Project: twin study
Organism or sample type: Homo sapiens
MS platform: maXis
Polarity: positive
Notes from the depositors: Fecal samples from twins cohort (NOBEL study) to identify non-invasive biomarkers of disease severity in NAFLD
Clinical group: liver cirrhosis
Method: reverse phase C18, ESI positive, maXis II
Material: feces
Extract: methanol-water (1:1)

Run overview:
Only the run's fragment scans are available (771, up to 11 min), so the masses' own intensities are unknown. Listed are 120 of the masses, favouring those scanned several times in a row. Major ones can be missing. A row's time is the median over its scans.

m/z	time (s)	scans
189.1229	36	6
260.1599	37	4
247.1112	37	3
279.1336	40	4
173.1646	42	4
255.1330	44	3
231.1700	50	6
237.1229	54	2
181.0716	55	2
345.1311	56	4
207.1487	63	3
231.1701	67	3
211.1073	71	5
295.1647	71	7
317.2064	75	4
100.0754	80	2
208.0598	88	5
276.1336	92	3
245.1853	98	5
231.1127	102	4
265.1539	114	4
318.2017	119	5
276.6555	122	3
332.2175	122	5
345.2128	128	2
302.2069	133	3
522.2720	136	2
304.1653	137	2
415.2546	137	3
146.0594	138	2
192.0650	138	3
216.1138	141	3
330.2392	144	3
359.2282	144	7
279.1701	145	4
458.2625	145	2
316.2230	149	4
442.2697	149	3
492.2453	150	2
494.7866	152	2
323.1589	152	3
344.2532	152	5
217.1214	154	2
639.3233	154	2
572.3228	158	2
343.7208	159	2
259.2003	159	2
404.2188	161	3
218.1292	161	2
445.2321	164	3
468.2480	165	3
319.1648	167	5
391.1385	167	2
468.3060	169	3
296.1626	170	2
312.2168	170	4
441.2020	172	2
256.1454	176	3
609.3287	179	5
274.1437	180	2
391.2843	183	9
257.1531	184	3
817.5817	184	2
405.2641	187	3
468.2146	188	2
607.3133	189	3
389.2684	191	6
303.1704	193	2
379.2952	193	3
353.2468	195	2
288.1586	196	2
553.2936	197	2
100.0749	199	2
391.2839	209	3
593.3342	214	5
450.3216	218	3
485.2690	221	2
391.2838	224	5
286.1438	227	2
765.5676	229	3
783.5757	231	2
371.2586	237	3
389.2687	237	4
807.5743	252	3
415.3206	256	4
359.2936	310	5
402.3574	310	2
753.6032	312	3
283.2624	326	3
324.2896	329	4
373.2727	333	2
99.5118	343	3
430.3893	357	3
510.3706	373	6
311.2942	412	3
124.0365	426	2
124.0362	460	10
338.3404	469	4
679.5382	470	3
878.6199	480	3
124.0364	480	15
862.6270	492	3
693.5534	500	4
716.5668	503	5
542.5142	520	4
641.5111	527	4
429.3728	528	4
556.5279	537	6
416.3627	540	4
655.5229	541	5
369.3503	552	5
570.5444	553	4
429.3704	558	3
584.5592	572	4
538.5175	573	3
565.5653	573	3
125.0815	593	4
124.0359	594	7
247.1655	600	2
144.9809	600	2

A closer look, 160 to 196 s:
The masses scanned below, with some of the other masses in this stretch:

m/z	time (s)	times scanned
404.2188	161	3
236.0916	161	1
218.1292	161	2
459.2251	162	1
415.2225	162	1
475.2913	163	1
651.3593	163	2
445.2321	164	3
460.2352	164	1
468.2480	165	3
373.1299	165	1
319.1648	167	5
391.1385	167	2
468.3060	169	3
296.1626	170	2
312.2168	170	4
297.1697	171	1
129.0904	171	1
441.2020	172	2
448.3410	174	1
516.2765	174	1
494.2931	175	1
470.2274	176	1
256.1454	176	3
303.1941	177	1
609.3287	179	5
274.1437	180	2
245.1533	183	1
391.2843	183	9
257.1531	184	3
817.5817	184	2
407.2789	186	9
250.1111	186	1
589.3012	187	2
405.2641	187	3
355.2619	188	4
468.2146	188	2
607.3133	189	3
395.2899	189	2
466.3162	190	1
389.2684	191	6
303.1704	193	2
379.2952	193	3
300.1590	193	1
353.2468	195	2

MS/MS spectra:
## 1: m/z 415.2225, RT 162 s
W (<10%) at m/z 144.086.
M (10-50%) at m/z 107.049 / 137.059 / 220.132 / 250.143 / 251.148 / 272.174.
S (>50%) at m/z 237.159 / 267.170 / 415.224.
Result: Fragments: 267.170 C14H23N2O3+, 250.143 C14H20NO3+, 237.159 C13H21N2O2+, 220.132 C13H18NO2+. Ion C23H31N2O5+, likely [M+H]+ of C23H30N2O5; structure open.
Possible structures for C23H30N2O5 [M+H]+ (probability):
  COc1cc(CCC(=O)NCCCCNC(=O)CCc2ccc(O)cc2)ccc1O (in silico) (19%)
  something else (81%)

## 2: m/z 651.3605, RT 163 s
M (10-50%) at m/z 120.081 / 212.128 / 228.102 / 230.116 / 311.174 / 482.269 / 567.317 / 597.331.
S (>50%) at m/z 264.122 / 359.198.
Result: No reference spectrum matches. Formula candidates: C37H51N2O8+, score 0.09. Mass differences fit 3 H2O to 597.331. Small ions: 120.081 C8H10N+.

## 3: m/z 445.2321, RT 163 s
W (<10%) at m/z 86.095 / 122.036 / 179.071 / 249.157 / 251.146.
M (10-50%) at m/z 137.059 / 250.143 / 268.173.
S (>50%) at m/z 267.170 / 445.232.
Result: Peaks explained: 267.170 C14H23N2O3+, 250.143 C14H20NO3+, 137.059 C8H9O2+. Tentatively JBIR-94, COc1cc(CCC(=O)NCCCCNC(=O)CCc2ccc(O)c(OC)c2)ccc1O (C24H32N2O6, [M+H]+). Class: Phenols.
Possible structures for C24H32N2O6 [M+H]+ (probability):
  JBIR-94, COc1cc(CCC(=O)NCCCCNC(=O)CCc2ccc(O)c(OC)c2)ccc1O (66%)
  something else (34%)

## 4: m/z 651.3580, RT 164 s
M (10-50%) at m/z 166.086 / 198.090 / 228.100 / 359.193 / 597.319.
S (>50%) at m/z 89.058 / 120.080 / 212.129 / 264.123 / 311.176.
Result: Peaks explained: 311.176 C19H23N2O2+, 212.129 C9H15FN5+, 120.080 C8H10N+. C37H44FN8O2+ fits the precursor's mass; [M+H]+ of C37H43FN8O2. Structure not assigned.

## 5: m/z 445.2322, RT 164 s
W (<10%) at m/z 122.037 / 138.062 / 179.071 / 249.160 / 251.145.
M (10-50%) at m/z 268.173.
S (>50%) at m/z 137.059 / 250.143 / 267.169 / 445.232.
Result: Fragments: 267.169 C14H23N2O3+, 250.143 C14H20NO3+, 137.059 C8H9O2+. Tentatively JBIR-94, COc1cc(CCC(=O)NCCCCNC(=O)CCc2ccc(O)c(OC)c2)ccc1O (C24H32N2O6, [M+H]+).
Possible structures for C24H32N2O6 [M+H]+ (probability):
  JBIR-94, COc1cc(CCC(=O)NCCCCNC(=O)CCc2ccc(O)c(OC)c2)ccc1O (65%)
  something else (35%)

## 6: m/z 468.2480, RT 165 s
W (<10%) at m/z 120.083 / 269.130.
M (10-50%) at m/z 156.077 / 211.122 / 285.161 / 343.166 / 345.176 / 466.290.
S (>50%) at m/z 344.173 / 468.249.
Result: Ion formula probably C26H34N3O5+. May be an in-source fragment.

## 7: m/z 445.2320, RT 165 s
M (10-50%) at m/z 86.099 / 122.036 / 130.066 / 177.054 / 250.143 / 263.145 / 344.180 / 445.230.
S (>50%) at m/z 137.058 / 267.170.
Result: Fragment formulas: 267.170 C14H23N2O3+, 137.058 C8H9O2+. Ion formula probably C24H33N2O6+.
Possible structures for C24H32N2O6 [M+H]+ (probability):
  JBIR-94, COc1cc(CCC(=O)NCCCCNC(=O)CCc2ccc(O)c(OC)c2)ccc1O (38%)
  something else (62%)

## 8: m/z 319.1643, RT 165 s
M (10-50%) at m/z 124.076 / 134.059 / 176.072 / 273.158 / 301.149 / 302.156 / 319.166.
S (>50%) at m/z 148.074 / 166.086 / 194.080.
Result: Fragment formulas: 194.080 C10H12NO3+, 166.086 C9H12NO2+, 134.059 C8H8NO+. Ion C17H23N2O4+, likely [M+H]+ of C17H22N2O4; structure open.

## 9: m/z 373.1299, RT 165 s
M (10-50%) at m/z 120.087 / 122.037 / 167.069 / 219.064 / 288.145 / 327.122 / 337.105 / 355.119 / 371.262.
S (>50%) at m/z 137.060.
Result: Ion formula probably C20H21O7+. A better scan would help confirm this.

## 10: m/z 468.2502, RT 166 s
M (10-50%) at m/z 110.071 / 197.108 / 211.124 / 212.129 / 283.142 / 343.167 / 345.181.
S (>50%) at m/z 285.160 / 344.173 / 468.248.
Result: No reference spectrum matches. Formula: undetermined.

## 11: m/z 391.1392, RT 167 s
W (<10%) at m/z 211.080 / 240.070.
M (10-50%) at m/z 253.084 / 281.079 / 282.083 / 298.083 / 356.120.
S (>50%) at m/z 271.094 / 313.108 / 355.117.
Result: Peaks explained: 355.117 C20H19O6+, 271.094 C16H15O4+. Ion C20H23O8+, likely [M+H]+ of C20H22O8; structure open.
Possible structures for C20H22O8 [M+H]+ (probability):
  COc1cc(CCC(=O)O)cc(-c2cc(CCC(=O)O)cc(OC)c2O)c1O (30%)
  COc1ccc(-c2c(CCC(=O)O)cc(OC)c(OC)c2OC)c(C(=O)O)c1 (4%)
  something else (66%)

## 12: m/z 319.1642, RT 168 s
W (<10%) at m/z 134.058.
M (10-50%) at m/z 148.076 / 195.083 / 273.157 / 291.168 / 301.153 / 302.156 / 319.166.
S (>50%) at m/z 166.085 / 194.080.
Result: Fragments: 194.080 C10H12NO3+, 166.085 C9H12NO2+. Ion C17H23N2O4+, likely [M+H]+ of C17H22N2O4; structure open.

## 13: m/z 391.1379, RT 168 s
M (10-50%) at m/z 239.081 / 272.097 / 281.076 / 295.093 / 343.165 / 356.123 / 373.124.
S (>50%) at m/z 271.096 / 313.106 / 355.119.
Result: Assigned ions: 355.119 C20H19O6+, 313.106 C18H17O5+, 271.096 C16H15O4+. Ion formula C20H23O8+; adduct and structure open.

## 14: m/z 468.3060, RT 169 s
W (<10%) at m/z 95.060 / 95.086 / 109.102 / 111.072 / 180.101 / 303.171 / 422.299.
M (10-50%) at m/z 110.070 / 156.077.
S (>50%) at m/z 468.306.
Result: Assigned product ions: 180.101 C10H14NO2+, 156.077 C6H10N3O2+, 110.070 C5H8N3+. Ion formula probably C24H42N3O6+.
Possible structures for C24H41N3O6 [M+H]+ (probability):
  CCCCCCCCC1OOC(CCCCCCCC(=O)NC(Cc2cnc[nH]2)C(=O)O)O1 (in silico) (12%)
  something else (88%)

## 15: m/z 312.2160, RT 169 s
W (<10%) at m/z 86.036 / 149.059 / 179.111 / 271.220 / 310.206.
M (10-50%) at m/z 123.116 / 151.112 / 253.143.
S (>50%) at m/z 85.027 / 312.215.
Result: Ion formula C17H30NO4+; adduct and structure open.

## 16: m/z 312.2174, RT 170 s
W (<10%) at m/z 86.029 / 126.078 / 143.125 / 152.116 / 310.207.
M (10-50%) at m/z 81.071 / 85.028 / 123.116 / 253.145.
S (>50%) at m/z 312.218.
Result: Assigned ions: 123.116 C9H15+, 85.028 C4H5O2+, 81.071 C6H9+. Ion formula probably C17H30NO4+.

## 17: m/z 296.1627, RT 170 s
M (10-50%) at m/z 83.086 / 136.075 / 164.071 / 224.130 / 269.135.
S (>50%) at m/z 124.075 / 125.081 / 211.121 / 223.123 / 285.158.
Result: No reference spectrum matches. Formula: undetermined. Small ions: 83.086 C6H11+.

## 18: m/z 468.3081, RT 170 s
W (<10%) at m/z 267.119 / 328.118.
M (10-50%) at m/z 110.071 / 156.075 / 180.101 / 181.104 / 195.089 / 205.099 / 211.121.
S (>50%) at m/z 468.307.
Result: Ion formula probably C24H42N3O6+. A better scan would help confirm this.

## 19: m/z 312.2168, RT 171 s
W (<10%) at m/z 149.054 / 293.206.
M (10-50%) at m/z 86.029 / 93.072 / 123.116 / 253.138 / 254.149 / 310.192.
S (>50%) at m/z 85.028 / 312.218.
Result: Fragment formulas: 123.116 C9H15+, 85.028 C4H5O2+. Ion formula probably C17H30NO4+.

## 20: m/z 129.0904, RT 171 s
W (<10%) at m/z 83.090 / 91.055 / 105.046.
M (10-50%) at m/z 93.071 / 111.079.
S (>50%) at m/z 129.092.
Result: Ion C7H13O2+, likely [M+H]+ of C7H12O2; structure open.

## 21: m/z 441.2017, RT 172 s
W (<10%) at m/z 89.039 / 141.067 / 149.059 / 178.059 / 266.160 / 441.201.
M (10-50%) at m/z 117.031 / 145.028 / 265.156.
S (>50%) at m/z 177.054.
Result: Assigned product ions: 265.156 C19H21O+, 177.054 C10H9O3+, 145.028 C9H5O2+. Formula C24H28N2O6, ion [M+H]+. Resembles Diferuloyl putrescine (COc1cc(C=CC(=O)NCCCCNC(=O)C=Cc2ccc(O)c(OC)c2)ccc1O) but not peak for peak; possibly an isomer.

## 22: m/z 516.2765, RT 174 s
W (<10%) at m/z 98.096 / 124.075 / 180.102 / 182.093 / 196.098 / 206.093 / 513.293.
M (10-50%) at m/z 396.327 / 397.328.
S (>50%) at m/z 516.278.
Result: Ion formula probably C27H43NNaO5S+. This ion alone may not settle the call.

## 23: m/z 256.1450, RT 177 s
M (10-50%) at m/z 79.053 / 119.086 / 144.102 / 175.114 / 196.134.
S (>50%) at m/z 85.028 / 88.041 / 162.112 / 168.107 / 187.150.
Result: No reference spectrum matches. Formula: undetermined. Small ions: 119.086 C9H11+.

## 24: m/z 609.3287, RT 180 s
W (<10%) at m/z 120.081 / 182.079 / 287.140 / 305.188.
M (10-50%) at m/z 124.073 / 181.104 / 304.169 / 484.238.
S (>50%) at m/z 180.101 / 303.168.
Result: Fragment formulas: 303.168 C17H23N2O3+, 180.101 C10H14NO2+. Ion C33H45N4O7+, likely [M+H]+ of C33H44N4O7; structure open.

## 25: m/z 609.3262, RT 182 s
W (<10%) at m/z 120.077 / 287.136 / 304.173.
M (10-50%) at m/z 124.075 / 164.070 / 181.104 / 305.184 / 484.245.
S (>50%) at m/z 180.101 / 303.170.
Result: Peaks explained: 303.170 C17H23N2O3+, 180.101 C10H14NO2+. Ion C33H45N4O7+, likely [M+H]+ of C33H44N4O7; structure open.

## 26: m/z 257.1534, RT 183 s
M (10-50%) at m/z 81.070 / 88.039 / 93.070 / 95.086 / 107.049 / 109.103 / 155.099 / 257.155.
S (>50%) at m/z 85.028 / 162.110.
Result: Ion formula probably C17H21O2+. A better scan would help confirm this. Some main peaks are unassigned, so the spectrum may be mixed.

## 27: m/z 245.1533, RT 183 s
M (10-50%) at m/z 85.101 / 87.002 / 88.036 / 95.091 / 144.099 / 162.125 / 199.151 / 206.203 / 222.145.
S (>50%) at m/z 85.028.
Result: Fragment formulas: 85.101 C6H13+, 85.028 C4H5O2+. Ion formula probably C16H21O2+. Some main peaks are unassigned, so the spectrum may be mixed.

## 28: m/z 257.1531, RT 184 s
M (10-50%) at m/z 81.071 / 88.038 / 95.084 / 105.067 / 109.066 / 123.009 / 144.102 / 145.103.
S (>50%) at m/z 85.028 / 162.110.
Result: Ion formula probably C17H21O2+. A better scan would help confirm this. Some main peaks are unassigned, so the spectrum may be mixed.

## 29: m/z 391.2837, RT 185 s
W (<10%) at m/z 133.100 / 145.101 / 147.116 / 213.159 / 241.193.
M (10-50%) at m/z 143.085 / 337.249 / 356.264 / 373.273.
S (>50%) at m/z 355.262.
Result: Peaks explained: 373.273 C24H37O3+, 355.262 C24H35O2+. Ion formula C24H39O4+; adduct and structure open. May be an in-source fragment.

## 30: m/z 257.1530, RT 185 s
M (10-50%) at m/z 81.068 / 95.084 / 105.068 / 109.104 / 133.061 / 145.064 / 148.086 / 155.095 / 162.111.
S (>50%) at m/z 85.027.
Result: Assigned ions: 85.027 C4H5O2+, 81.068 C6H9+. Ion formula probably C17H21O2+. Some main peaks are unassigned, so the spectrum may be mixed.

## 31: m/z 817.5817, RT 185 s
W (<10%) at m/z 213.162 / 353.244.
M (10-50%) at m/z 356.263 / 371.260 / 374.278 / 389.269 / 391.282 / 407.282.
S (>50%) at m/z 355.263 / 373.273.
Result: Assigned ions: 391.282 C24H39O4+, 389.269 C24H37O4+, 373.273 C24H37O3+, 355.263 C24H35O2+, 353.244 C24H33O2+, 213.162 C16H21+. Ion formula C48H81O10+; adduct and structure open.

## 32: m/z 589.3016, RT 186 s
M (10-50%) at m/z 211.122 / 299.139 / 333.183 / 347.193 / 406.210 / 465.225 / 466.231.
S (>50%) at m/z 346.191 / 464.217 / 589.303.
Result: Peaks explained: 346.191 C22H24N3O+, 333.183 C23H25O2+. Ion C33H41N4O6+, likely [M+H]+ of C33H40N4O6; structure open.
Possible structures for C33H40N4O6 [M+H]+ (probability):
  CC=C1C(=CC2=NC(=Cc3[nH]c(CC4NC(=O)C(CC)=C4C)c(C)c3CCC(=O)O)C(CCC(=O)O)=C2C)NC(=O)C1C (in silico) (10%)
  something else (90%)

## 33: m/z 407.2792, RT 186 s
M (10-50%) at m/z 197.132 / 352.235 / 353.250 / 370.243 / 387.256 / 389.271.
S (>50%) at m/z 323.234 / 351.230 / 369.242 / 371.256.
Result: Assigned product ions: 371.256 C24H35O3+, 323.234 C23H31O+, 197.132 C15H17+. Ion formula C24H39O5+; adduct and structure open.

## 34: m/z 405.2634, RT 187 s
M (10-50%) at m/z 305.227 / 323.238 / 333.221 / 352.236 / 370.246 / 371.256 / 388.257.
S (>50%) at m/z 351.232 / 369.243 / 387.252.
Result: Assigned product ions: 387.252 C24H35O4+, 369.243 C24H33O3+, 351.232 C24H31O2+, 333.221 C24H29O+, 323.238 C23H31O+, 305.227 C23H29+. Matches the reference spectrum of 3a-7,12-diketo-cholanic-acid. Formula C24H36O5, ion [M+H]+, structure CC(CCC(=O)O)C1CCC2C3C(=O)CC4CC(O)CCC4(C)C3CC(=O)C12C.

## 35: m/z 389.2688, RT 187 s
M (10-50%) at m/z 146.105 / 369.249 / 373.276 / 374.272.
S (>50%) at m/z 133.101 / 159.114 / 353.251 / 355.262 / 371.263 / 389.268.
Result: Ion formula C24H37O4+; adduct and structure open. May be an in-source fragment.

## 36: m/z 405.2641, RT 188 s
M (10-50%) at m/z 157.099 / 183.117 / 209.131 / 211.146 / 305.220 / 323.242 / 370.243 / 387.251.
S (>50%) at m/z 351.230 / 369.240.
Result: Fragments: 387.251 C24H35O4+, 369.240 C24H33O3+, 351.230 C24H31O2+, 211.146 C16H19+. Ion C24H37O5+, likely [M+H]+ of C24H36O5; structure open.

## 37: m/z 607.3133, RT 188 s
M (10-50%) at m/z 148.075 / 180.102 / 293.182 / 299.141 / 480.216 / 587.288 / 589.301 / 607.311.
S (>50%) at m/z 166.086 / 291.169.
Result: Ion C33H43N4O7+, likely [M+H]+ of C33H42N4O7; structure open.

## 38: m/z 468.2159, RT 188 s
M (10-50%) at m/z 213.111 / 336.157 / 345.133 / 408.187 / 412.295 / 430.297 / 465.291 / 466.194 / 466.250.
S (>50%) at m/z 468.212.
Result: Ion formula probably C25H30N3O6+. A better scan would help confirm this.

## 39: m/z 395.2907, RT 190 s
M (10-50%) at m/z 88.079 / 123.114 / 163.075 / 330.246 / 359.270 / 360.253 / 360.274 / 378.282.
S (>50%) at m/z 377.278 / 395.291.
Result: Ion C22H39N2O4+, likely [M+H]+ of C22H38N2O4; structure open. A better scan would help confirm this.

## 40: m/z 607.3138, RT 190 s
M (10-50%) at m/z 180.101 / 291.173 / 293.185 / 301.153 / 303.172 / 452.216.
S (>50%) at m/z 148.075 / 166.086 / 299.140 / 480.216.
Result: Ion C33H43N4O7+, likely [M+H]+ of C33H42N4O7; structure open. Class: Tetrapyrroles and derivatives. A better scan would help confirm this.

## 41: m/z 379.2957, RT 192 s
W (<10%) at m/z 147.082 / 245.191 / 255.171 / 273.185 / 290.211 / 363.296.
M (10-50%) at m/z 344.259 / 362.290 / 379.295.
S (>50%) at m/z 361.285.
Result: Fragment formulas: 361.285 C22H37N2O2+, 344.259 C22H34NO2+, 290.211 C18H28NO2+. Ion C22H39N2O3+, likely [M+H]+ of C22H38N2O3; structure open.

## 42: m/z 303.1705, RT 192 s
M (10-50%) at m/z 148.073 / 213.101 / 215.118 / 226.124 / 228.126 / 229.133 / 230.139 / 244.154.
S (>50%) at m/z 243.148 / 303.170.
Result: Assigned ions: 243.148 C15H19N2O+, 229.133 C14H17N2O+, 215.118 C13H15N2O+, 213.101 C13H13N2O+. Ion C17H23N2O3+, likely [M+H]+ of C17H22N2O3; structure open.
Possible structures for C17H22N2O3 [M+H]+ (probability):
  CCC1=C(C)C(=O)NC1=Cc1[nH]c(C)c(CCC(=O)O)c1C (10%)
  something else (90%)

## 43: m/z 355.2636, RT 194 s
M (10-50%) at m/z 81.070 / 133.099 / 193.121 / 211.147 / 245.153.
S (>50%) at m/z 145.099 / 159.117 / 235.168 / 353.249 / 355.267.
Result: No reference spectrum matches. Formula: undetermined. Small ions: 159.117 C12H15+, 81.070 C6H9+.

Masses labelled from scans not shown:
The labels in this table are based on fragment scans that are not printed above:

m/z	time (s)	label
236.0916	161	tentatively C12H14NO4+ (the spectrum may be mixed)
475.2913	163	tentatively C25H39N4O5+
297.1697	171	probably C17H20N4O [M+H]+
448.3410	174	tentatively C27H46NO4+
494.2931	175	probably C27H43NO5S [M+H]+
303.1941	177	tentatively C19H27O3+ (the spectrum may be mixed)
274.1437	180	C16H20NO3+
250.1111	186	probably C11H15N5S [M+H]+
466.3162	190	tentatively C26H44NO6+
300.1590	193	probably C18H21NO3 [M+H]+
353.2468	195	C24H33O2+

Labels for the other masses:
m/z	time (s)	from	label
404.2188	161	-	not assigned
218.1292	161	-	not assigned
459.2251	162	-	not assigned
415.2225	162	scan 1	probably C23H30N2O5 [M+H]+
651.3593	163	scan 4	probably C37H43FN8O2 [M+H]+
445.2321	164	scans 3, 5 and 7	tentatively JBIR-94, C24H32N2O6 [M+H]+
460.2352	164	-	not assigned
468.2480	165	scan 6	tentatively C26H34N3O5+
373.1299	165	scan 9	tentatively C20H21O7+
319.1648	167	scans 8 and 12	probably C17H22N2O4 [M+H]+
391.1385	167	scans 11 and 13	probably C20H22O8 [M+H]+
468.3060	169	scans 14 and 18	tentatively C24H42N3O6+
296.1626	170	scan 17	not assigned
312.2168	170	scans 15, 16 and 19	C17H30NO4+
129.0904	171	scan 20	probably C7H12O2 [M+H]+
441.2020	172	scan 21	tentatively Diferuloyl putrescine or an isomer, C24H28N2O6 [M+H]+
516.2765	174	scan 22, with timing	probably [M+Na]+ of the molecule that gives 494.2931 (C27H43NO5S)
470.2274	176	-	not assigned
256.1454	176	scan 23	not assigned
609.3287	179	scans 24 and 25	probably C33H44N4O7 [M+H]+
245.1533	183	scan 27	tentatively C16H21O2+ (the spectrum may be mixed)
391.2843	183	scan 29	C24H39O4+
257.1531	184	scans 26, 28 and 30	tentatively C17H21O2+ (the spectrum may be mixed)
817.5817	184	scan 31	C48H81O10+
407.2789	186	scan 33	probably C24H39O5+
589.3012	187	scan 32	probably C33H40N4O6 [M+H]+
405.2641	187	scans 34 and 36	putatively 3a-7,12-diketo-cholanic-acid, C24H36O5 [M+H]+
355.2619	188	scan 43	not assigned
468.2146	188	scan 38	tentatively C25H30N3O6+
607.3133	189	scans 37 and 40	probably C33H42N4O7 [M+H]+
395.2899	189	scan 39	probably C22H38N2O4 [M+H]+
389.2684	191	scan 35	probably C24H37O4+
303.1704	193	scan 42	probably C17H22N2O3 [M+H]+
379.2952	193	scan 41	probably C22H38N2O3 [M+H]+

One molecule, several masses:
- At 175 s, 2 masses probably come from one molecule, C27H43NO5S: 494.2931 [M+H]+ and 516.2765 [M+Na]+.